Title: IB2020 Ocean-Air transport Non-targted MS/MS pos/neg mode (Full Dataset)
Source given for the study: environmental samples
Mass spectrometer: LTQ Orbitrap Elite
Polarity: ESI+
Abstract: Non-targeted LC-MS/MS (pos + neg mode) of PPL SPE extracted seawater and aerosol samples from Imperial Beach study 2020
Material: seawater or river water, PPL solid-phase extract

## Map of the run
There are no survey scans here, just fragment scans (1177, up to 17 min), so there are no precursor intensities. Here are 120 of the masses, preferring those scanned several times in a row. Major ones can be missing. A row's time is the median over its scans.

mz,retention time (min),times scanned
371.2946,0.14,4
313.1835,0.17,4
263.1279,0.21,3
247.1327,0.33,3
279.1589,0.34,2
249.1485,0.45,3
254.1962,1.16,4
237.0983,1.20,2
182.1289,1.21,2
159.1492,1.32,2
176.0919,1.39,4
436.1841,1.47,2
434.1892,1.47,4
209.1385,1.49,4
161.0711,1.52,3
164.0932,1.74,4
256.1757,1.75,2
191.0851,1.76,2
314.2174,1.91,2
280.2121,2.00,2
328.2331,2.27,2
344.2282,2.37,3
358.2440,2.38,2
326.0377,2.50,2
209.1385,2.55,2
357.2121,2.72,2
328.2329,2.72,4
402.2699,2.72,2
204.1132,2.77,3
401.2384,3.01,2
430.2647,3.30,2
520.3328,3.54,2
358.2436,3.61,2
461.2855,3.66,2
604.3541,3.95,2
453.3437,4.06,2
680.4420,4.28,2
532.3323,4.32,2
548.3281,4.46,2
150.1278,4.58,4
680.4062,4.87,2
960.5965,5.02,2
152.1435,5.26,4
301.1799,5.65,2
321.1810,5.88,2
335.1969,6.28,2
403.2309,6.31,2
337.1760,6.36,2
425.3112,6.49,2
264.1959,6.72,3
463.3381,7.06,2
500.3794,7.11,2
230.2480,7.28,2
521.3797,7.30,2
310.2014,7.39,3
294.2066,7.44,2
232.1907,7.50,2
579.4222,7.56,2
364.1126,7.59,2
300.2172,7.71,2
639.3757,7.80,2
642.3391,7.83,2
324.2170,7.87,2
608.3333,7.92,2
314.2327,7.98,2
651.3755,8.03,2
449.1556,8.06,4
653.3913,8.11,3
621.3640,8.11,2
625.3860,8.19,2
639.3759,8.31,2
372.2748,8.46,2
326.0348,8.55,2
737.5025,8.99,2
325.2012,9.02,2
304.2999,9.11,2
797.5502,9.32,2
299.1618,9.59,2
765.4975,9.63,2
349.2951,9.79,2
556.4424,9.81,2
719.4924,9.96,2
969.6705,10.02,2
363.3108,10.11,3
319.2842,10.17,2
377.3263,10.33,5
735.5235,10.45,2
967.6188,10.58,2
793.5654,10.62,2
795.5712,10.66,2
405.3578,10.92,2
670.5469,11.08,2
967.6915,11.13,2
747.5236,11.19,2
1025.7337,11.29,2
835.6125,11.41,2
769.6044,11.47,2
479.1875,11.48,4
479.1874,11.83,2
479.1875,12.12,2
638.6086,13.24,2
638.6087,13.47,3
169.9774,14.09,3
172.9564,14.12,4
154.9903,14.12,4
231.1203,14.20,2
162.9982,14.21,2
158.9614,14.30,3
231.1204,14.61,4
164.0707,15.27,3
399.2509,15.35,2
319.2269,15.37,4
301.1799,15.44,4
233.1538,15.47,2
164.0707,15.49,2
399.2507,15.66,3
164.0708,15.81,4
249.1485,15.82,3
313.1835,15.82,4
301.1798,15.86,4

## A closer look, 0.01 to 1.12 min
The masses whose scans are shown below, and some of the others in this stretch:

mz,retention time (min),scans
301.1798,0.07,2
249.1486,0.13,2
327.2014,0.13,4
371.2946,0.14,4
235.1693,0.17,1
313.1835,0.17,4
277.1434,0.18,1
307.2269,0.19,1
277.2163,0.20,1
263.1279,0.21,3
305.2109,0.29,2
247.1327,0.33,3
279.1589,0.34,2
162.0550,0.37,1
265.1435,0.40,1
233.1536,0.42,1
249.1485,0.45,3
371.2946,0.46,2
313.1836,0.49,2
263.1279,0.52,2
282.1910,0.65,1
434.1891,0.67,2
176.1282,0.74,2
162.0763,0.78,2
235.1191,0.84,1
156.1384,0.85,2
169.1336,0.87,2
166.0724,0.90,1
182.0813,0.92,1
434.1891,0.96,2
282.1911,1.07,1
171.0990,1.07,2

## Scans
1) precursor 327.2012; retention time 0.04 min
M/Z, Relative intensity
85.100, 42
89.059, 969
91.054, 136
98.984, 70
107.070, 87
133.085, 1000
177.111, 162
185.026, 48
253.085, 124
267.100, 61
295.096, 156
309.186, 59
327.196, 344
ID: Likely heptaethylene glycol, OCCOCCOCCOCCOCCOCCOCCO or a close isomer (C14H30O8, [M+H]+).
Possible structures for C14H30O8 [M+H]+ (probability):
  heptaethylene glycol, OCCOCCOCCOCCOCCOCCOCCO 44%
  something else 56%
Peak assignments:
  m/z 85.100 C6H13+
  m/z 89.059 C4H9O2+
  m/z 91.054 C7H7+
  m/z 107.070 C4H11O3+
  m/z 133.085 C6H13O3+
  m/z 177.111 C8H17O4+
  m/z 327.196 C14H31O8+ precursor

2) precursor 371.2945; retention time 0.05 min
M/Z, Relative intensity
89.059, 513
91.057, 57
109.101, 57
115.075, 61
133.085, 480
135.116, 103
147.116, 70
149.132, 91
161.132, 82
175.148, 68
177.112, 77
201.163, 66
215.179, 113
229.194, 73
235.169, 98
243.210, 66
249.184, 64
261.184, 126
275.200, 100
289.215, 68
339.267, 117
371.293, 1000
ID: Likely Methyl Deoxycholate, COC(=O)CCC(C)C1CCC2C3CCC4CC(O)CCC4(C)C3CC(O)C12C or a close isomer (C25H42O4, [M+H-2H2O]+). Class: Steroids and steroid derivatives.
Possible structures for C25H42O4 [M+H-2H2O]+ (probability):
  Methyl Deoxycholate, COC(=O)CCC(C)C1CCC2C3CCC4CC(O)CCC4(C)C3CC(O)C12C 12%
  COC(=O)CCC(C)C1CCC2C3C(O)CC4CC(O)CCC4(C)C3CCC12C 4%
  something else 84%
Peak assignments:
  m/z 109.101 C8H13+
  m/z 115.075 C6H11O2+
  m/z 135.116 C10H15+
  m/z 147.116 C11H15+
  m/z 149.132 C11H17+
  m/z 161.132 C12H17+
  m/z 175.148 C13H19+
  m/z 201.163 C15H21+
  m/z 215.179 C16H23+
  m/z 229.194 C17H25+
  m/z 235.169 C15H23O2+
  m/z 243.210 C18H27+
  m/z 249.184 C16H25O2+
  m/z 261.184 C17H25O2+
  m/z 275.200 C18H27O2+ (C7H12 lost)
  m/z 289.215 C19H29O2+ (C6H10 lost)
  m/z 339.267 C24H35O+ (CH4O lost)
  m/z 371.293 C25H39O2+ precursor

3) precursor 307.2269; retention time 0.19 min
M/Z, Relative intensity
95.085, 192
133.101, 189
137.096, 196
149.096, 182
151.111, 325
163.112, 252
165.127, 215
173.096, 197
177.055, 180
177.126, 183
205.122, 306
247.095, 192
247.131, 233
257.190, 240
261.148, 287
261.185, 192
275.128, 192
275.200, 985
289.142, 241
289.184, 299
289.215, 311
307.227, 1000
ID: The ion is C19H31O3+.
Possible structures for C19H30O3 [M+H]+ (probability):
  CCC=CCC1=C(CCCCCCCC(=O)OC)CCC1=O (in silico) 11%
  CCCC=CC1=C(CCCCCCCC(=O)OC)C(=O)CC1 6%
  CCC=CC=COC=CC=CCCCCCCCC(=O)OC 3%
  something else 80%
Peak assignments:
  m/z 95.085 C7H11+
  m/z 133.101 C10H13+
  m/z 137.096 C9H13O+
  m/z 149.096 C10H13O+
  m/z 151.111 C10H15O+
  m/z 163.112 C11H15O+
  m/z 165.127 C11H17O+
  m/z 177.126 C12H17O+
  m/z 205.122 C13H17O2+
  m/z 257.190 C18H25O+
  m/z 275.200 C18H27O2+ (CH4O lost)
  m/z 289.215 C19H29O2+ (H2O lost)
  m/z 307.227 C19H31O3+ precursor

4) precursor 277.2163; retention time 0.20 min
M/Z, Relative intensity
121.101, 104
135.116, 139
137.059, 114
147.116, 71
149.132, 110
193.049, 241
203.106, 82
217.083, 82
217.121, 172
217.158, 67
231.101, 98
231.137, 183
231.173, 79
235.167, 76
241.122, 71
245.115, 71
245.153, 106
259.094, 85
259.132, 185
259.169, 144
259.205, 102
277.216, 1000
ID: The ion is C18H29O2+.

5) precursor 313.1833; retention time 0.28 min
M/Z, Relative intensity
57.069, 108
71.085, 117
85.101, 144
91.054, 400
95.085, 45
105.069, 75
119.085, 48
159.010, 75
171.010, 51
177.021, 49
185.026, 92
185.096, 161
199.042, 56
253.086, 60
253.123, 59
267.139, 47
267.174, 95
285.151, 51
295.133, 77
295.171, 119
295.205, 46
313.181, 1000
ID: Ion C17H29O3S+, likely [M+H]+ of C17H28O3S; structure open.
Peak assignments:
  m/z 57.069 C4H9+
  m/z 71.085 C5H11+
  m/z 85.101 C6H13+
  m/z 91.054 C7H7+
  m/z 95.085 C7H11+
  m/z 105.069 C8H9+
  m/z 119.085 C9H11+
  m/z 159.010 C6H7O3S+
  m/z 171.010 C7H7O3S+
  m/z 185.026 C8H9O3S+
  m/z 199.042 C9H11O3S+
  m/z 267.139 C15H23O2S+ (C2H6O lost)
  m/z 285.151 C15H25O3S+ (C2H4 lost)
  m/z 295.171 C17H27O2S+ (H2O lost)
  m/z 313.181 C17H29O3S+ precursor

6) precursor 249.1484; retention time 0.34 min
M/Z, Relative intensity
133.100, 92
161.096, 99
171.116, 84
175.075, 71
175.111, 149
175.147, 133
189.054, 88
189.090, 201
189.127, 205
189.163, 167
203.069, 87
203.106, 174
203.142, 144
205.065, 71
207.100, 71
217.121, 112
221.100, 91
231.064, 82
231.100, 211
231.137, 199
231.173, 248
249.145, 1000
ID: Mass differences fit H2O to 231.137, CH2O2 to 203.142, C2H6O to 203.106, C2H4O2 to 189.127. By mass alone: 171.116 C13H15+, 133.100 C10H13+. No confident formula. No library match.

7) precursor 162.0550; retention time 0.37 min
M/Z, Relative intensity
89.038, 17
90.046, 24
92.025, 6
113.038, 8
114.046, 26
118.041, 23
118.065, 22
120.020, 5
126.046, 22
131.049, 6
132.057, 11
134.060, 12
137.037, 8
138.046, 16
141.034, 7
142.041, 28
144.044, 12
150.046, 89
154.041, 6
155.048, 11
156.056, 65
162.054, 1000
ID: The ion is C9H8NO2+.

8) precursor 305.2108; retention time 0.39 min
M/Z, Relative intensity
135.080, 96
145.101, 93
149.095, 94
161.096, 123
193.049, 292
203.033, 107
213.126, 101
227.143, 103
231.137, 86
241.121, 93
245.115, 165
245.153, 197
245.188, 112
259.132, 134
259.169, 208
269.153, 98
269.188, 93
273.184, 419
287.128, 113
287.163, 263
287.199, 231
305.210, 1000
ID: The ion is C19H29O3+.
Peak assignments:
  m/z 135.080 C9H11O+
  m/z 145.101 C11H13+
  m/z 149.095 C10H13O+
  m/z 161.096 C11H13O+
  m/z 227.143 C16H19O+
  m/z 231.137 C15H19O2+ (C4H10O lost)
  m/z 245.153 C16H21O2+ (C3H8O lost)
  m/z 245.188 C17H25O+ (C2H4O2 lost)
  m/z 259.169 C17H23O2+ (C2H6O lost)
  m/z 269.188 C19H25O+ (2 H2O lost)
  m/z 273.184 C18H25O2+ (CH4O lost)
  m/z 287.199 C19H27O2+ (H2O lost)
  m/z 305.210 C19H29O3+ precursor

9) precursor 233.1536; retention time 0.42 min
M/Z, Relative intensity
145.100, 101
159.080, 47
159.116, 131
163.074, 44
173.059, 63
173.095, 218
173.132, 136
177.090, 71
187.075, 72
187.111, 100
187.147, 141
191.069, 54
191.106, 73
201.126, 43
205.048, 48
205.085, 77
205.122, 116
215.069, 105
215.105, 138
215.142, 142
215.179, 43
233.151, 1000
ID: The ion is C15H21O2+.
Peak assignments:
  m/z 145.100 C11H13+ (C4H8O2 lost)
  m/z 159.080 C11H11O+ (C4H10O lost)
  m/z 159.116 C12H15+ (C3H6O2 lost)
  m/z 163.074 C10H11O2+ (C5H10 lost)
  m/z 173.095 C12H13O+ (C3H8O lost)
  m/z 173.132 C13H17+ (C2H4O2 lost)
  m/z 177.090 C11H13O2+ (C4H8 lost)
  m/z 187.111 C13H15O+ (C2H6O lost)
  m/z 187.147 C14H19+ (CH2O2 lost)
  m/z 191.106 C12H15O2+ (C3H6 lost)
  m/z 201.126 C14H17O+ (CH4O lost)
  m/z 205.122 C13H17O2+ (C2H4 lost)
  m/z 215.142 C15H19O+ (H2O lost)
  m/z 233.151 C15H21O2+ precursor

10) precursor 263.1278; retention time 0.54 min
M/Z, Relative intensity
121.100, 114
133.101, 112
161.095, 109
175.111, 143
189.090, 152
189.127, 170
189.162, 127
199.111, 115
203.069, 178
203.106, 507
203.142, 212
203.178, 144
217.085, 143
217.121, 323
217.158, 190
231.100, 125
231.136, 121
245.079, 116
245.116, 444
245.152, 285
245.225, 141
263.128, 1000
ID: The ion is C15H19O4+.
Peak assignments:
  m/z 121.100 C9H13+
  m/z 133.101 C10H13+
  m/z 161.095 C11H13O+
  m/z 175.111 C12H15O+ (C3H4O3 lost)
  m/z 189.090 C12H13O2+ (C3H6O2 lost)
  m/z 189.127 C13H17O+ (C2H2O3 lost)
  m/z 199.111 C14H15O+ (CH2O2 + H2O lost)
  m/z 203.069 C12H11O3+ (C3H8O lost)
  m/z 203.106 C13H15O2+ (C2H4O2 lost)
  m/z 217.085 C13H13O3+ (C2H6O lost)
  m/z 217.121 C14H17O2+ (CH2O2 lost)
  m/z 231.100 C14H15O3+ (CH4O lost)
  m/z 245.116 C15H17O3+ (H2O lost)
  m/z 263.128 C15H19O4+ precursor

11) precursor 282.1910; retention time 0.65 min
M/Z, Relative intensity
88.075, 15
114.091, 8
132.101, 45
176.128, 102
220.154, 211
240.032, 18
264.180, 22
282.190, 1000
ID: [M+H]+ of C12H27NO6; best candidate, uncertain: 2-[2-[bis[2-(2-hydroxyethoxy)ethyl]amino]ethoxy]ethanol, OCCOCCN(CCOCCO)CCOCCO.
Possible structures for C12H27NO6 [M+H]+ (probability):
  2-[2-[bis[2-(2-hydroxyethoxy)ethyl]amino]ethoxy]ethanol, OCCOCCN(CCOCCO)CCOCCO 59%
  1-[1-[bis[1-(1-hydroxyethoxy)ethyl]amino]ethoxy]ethanol, CC(O)OC(C)N(C(C)OC(C)O)C(C)OC(C)O 6%
  something else 35%
Peak assignments:
  m/z 88.075 C4H10NO+
  m/z 114.091 C6H12NO+
  m/z 132.101 C6H14NO2+
  m/z 176.128 C8H18NO3+
  m/z 220.154 C10H22NO4+ (C2H6O2 lost)
  m/z 282.190 C12H28NO6+ precursor

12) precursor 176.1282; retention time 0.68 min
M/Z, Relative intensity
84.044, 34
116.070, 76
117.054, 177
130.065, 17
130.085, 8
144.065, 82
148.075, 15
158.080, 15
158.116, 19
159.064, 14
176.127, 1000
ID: The ion is C8H18NO3+.
Possible structures for C8H18NO3 [M]+ (probability):
  [(2R)-2-hydroxy-4-methoxy-4-oxobutyl]-trimethylazanium, COC(=O)CC(O)C[N+](C)(C)C 47%
  something else 53%
Peak assignments:
  m/z 84.044 C4H6NO+
  m/z 116.070 C5H10NO2+ (C3H8O lost)
  m/z 117.054 C5H9O3+ (C3H9N lost)
  m/z 130.085 C6H12NO2+ (C2H6O lost)
  m/z 158.116 C8H16NO2+ (H2O lost)
  m/z 176.127 C8H18NO3+ precursor

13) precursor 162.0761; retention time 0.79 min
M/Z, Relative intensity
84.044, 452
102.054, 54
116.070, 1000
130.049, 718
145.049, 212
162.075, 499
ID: Glutamic acid gamma methyl ester, C6H11NO4, [M+H]+, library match (level 2). SMILES COC(=O)CCC(N)C(=O)O.
Peak assignments:
  m/z 84.044 C4H6NO+ (C2H6O3 lost)
  m/z 102.054 C4H8NO2+ (piece *CCC(N)C(=O)O)
  m/z 116.070 C5H10NO2+ (CH2O2 lost)
  m/z 130.049 C5H8NO3+ (CH4O lost)
  m/z 145.049 C6H9O4+ (NH3 lost)
  m/z 162.075 C6H12NO4+ precursor

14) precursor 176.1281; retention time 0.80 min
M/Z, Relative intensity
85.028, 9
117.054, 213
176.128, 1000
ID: Ion C8H18NO3+, likely [M]+ of C8H18NO3; structure open.
Possible structures for C8H18NO3 [M]+ (probability):
  [(2R)-2-hydroxy-4-methoxy-4-oxobutyl]-trimethylazanium, COC(=O)CC(O)C[N+](C)(C)C 49%
  something else 51%
Peak assignments:
  m/z 85.028 C4H5O2+
  m/z 117.054 C5H9O3+ (C3H9N lost)
  m/z 176.128 C8H18NO3+ precursor

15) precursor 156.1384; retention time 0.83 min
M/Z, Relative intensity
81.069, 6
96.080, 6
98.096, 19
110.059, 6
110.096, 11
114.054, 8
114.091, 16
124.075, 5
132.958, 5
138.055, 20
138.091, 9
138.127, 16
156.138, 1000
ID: The ion is C9H18NO+.
Peak assignments:
  m/z 81.069 C6H9+ (C3H9NO lost)
  m/z 96.080 C6H10N+ (C3H8O lost)
  m/z 98.096 C6H12N+ (C3H6O lost)
  m/z 110.096 C7H12N+ (C2H6O lost)
  m/z 114.091 C6H12NO+ (C3H6 lost)
  m/z 138.127 C9H16N+ (H2O lost)
  m/z 156.138 C9H18NO+ precursor

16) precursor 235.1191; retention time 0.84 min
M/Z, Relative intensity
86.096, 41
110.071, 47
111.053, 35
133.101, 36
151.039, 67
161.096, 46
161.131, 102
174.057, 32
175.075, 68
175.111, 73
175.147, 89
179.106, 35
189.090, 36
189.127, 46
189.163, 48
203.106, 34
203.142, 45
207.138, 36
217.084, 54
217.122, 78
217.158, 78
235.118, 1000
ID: By mass alone: 161.131 C12H17+, 133.101 C10H13+, 110.071 C5H8N3+, 86.096 C5H12N+. No confident formula. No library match.

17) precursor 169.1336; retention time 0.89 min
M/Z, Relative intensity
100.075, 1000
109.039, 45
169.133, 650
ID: The ion is C9H17N2O+.
Peak assignments:
  m/z 100.075 C5H10NO+ (C4H7N lost)
  m/z 169.133 C9H17N2O+ precursor

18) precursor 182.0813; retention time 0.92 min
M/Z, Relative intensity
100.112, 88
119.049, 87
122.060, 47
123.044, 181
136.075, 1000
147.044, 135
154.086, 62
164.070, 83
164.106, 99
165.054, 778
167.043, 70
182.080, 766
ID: [M+H]+, C9H11NO3, c1cc(O)ccc1CC(N)C(=O)O, Tyrosine [level 2].
Peak assignments:
  m/z 119.049 C8H7O+ (CH5NO2 lost)
  m/z 123.044 C7H7O2+ (C2H5NO lost)
  m/z 136.075 C8H10NO+ (CH2O2 lost)
  m/z 147.044 C9H7O2+ (H2O + NH3 lost)
  m/z 165.054 C9H9O3+ (NH3 lost)
  m/z 182.080 C9H12NO3+ precursor

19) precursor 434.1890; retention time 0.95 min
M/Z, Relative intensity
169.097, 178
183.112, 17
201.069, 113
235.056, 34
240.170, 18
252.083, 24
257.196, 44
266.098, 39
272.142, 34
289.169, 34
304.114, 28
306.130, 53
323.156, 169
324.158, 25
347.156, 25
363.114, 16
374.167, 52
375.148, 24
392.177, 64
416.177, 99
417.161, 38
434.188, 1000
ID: Ion C17H32N5O4S2+, likely [M+H]+ of C17H31N5O4S2; structure open. This scan alone may not settle the call.
Peak assignments:
  m/z 169.097 C8H13N2O2+
  m/z 183.112 C9H15N2O2+
  m/z 240.170 C12H22N3O2+
  m/z 257.196 C12H25N4O2+
  m/z 266.098 C9H20N3O2S2+
  m/z 272.142 C12H22N3O2S+
  m/z 289.169 C12H25N4O2S+
  m/z 304.114 C12H22N3O2S2+
  m/z 306.130 C12H24N3O2S2+
  m/z 323.156 C12H27N4O2S2+
  m/z 347.156 C14H27N4O2S2+ (C3H5NO2 lost)
  m/z 363.114 C13H23N4O4S2+ (C4H9N lost)
  m/z 374.167 C15H28N5O2S2+ (C2H4O2 lost)
  m/z 392.177 C15H30N5O3S2+ (C2H2O lost)
  m/z 416.177 C17H30N5O3S2+ (H2O lost)
  m/z 417.161 C17H29N4O4S2+ (NH3 lost)
  m/z 434.188 C17H32N5O4S2+ precursor

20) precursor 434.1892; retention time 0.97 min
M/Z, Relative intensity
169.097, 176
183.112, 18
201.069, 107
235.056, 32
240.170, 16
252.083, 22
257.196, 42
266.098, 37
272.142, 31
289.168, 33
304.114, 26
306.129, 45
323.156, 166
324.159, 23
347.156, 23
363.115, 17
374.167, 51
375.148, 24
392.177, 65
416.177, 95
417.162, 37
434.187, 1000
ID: Ion C17H32N5O4S2+, likely [M+H]+ of C17H31N5O4S2; structure open. This scan alone may not settle the call.
Peak assignments:
  m/z 169.097 C8H13N2O2+
  m/z 183.112 C9H15N2O2+
  m/z 240.170 C12H22N3O2+
  m/z 257.196 C12H25N4O2+
  m/z 266.098 C9H20N3O2S2+
  m/z 272.142 C12H22N3O2S+
  m/z 289.168 C12H25N4O2S+
  m/z 304.114 C12H22N3O2S2+
  m/z 306.129 C12H24N3O2S2+
  m/z 323.156 C12H27N4O2S2+
  m/z 347.156 C14H27N4O2S2+ (C3H5NO2 lost)
  m/z 363.115 C13H23N4O4S2+ (C4H9N lost)
  m/z 374.167 C15H28N5O2S2+ (C2H4O2 lost)
  m/z 392.177 C15H30N5O3S2+ (C2H2O lost)
  m/z 416.177 C17H30N5O3S2+ (H2O lost)
  m/z 417.162 C17H29N4O4S2+ (NH3 lost)
  m/z 434.187 C17H32N5O4S2+ precursor

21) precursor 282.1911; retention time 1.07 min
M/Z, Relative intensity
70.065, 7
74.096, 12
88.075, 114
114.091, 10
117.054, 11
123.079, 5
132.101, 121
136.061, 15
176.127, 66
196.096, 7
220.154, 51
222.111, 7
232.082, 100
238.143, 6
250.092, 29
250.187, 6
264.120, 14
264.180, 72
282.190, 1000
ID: Ion C12H28NO6+, likely [M+H]+ of C12H27NO6; structure open.
Possible structures for C12H27NO6 [M+H]+ (probability):
  OCCOCCOCCOCCN(CCO)CCO 43%
  OCCOCCNCCOCCOCCOCCO 10%
  OCCNCCOCCOCCOCCOCCO 4%
  2-[2-[bis[2-(2-hydroxyethoxy)ethyl]amino]ethoxy]ethanol, OCCOCCN(CCOCCO)CCOCCO 3%
  something else 40%
Peak assignments:
  m/z 70.065 C4H8N+
  m/z 74.096 C4H12N+
  m/z 88.075 C4H10NO+
  m/z 114.091 C6H12NO+
  m/z 117.054 C5H9O3+
  m/z 123.079 C8H11O+
  m/z 132.101 C6H14NO2+
  m/z 176.127 C8H18NO3+
  m/z 220.154 C10H22NO4+ (C2H6O2 lost)
  m/z 264.180 C12H26NO5+ (H2O lost)
  m/z 282.190 C12H28NO6+ precursor

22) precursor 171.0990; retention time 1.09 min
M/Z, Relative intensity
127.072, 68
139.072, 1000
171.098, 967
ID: Ion C5H11N6O+, likely [M+H]+ of C5H10N6O; structure open.
Possible structures for C5H10N6O [M+H]+ (probability):
  2-N-(methoxymethyl)-1,3,5-triazine-2,4,6-triamine, COCNc1nc(N)nc(N)n1 37%
  2-N-methoxy-2-N-methyl-1,3,5-triazine-2,4,6-triamine, CON(C)c1nc(N)nc(N)n1 5%
  something else 58%

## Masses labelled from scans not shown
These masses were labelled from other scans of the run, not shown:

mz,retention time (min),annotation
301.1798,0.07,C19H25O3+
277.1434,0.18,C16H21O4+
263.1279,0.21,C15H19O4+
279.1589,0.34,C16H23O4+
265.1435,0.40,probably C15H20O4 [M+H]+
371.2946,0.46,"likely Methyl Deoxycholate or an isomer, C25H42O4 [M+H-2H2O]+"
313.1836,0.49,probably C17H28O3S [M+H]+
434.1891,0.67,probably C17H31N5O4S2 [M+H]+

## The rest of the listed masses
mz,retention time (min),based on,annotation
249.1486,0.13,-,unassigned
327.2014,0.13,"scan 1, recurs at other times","likely heptaethylene glycol or an isomer, C14H30O8 [M+H]+, usually a lab contaminant (perhaps background, or a peak's tail)"
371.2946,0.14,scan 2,"likely Methyl Deoxycholate or an isomer, C25H42O4 [M+H-2H2O]+"
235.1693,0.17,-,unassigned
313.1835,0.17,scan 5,probably C17H28O3S [M+H]+
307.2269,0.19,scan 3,C19H31O3+
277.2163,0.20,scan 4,probably C18H29O2+
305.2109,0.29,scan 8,C19H29O3+
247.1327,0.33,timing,probably [M+H-H2O]+ of the molecule that gives 265.1435 (C15H20O4)
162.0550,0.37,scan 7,probably C9H8NO2+
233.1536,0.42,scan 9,C15H21O2+
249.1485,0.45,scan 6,unassigned
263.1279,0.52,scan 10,C15H19O4+
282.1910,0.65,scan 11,"tentatively 2-[2-[bis[2-(2-hydroxyethoxy)ethyl]amino]ethoxy]ethanol, C12H27NO6 [M+H]+, usually a lab contaminant"
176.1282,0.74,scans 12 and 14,probably C8H18NO3 [M]+
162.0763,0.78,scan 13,"putatively Glutamic acid gamma methyl ester, C6H11NO4 [M+H]+"
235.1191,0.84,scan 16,unassigned
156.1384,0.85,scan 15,C9H18NO+
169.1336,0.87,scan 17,C9H17N2O+
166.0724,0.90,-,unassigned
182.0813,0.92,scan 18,"putatively Tyrosine, C9H11NO3 [M+H]+"
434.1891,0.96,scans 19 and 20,probably C17H31N5O4S2 [M+H]+
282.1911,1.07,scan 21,probably C12H27NO6 [M+H]+
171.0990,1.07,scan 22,probably C5H10N6O [M+H]+

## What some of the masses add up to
- At 0.40 min, 2 masses probably come from one molecule, C15H20O4: 265.1435 [M+H]+ and 247.1327 [M+H-H2O]+.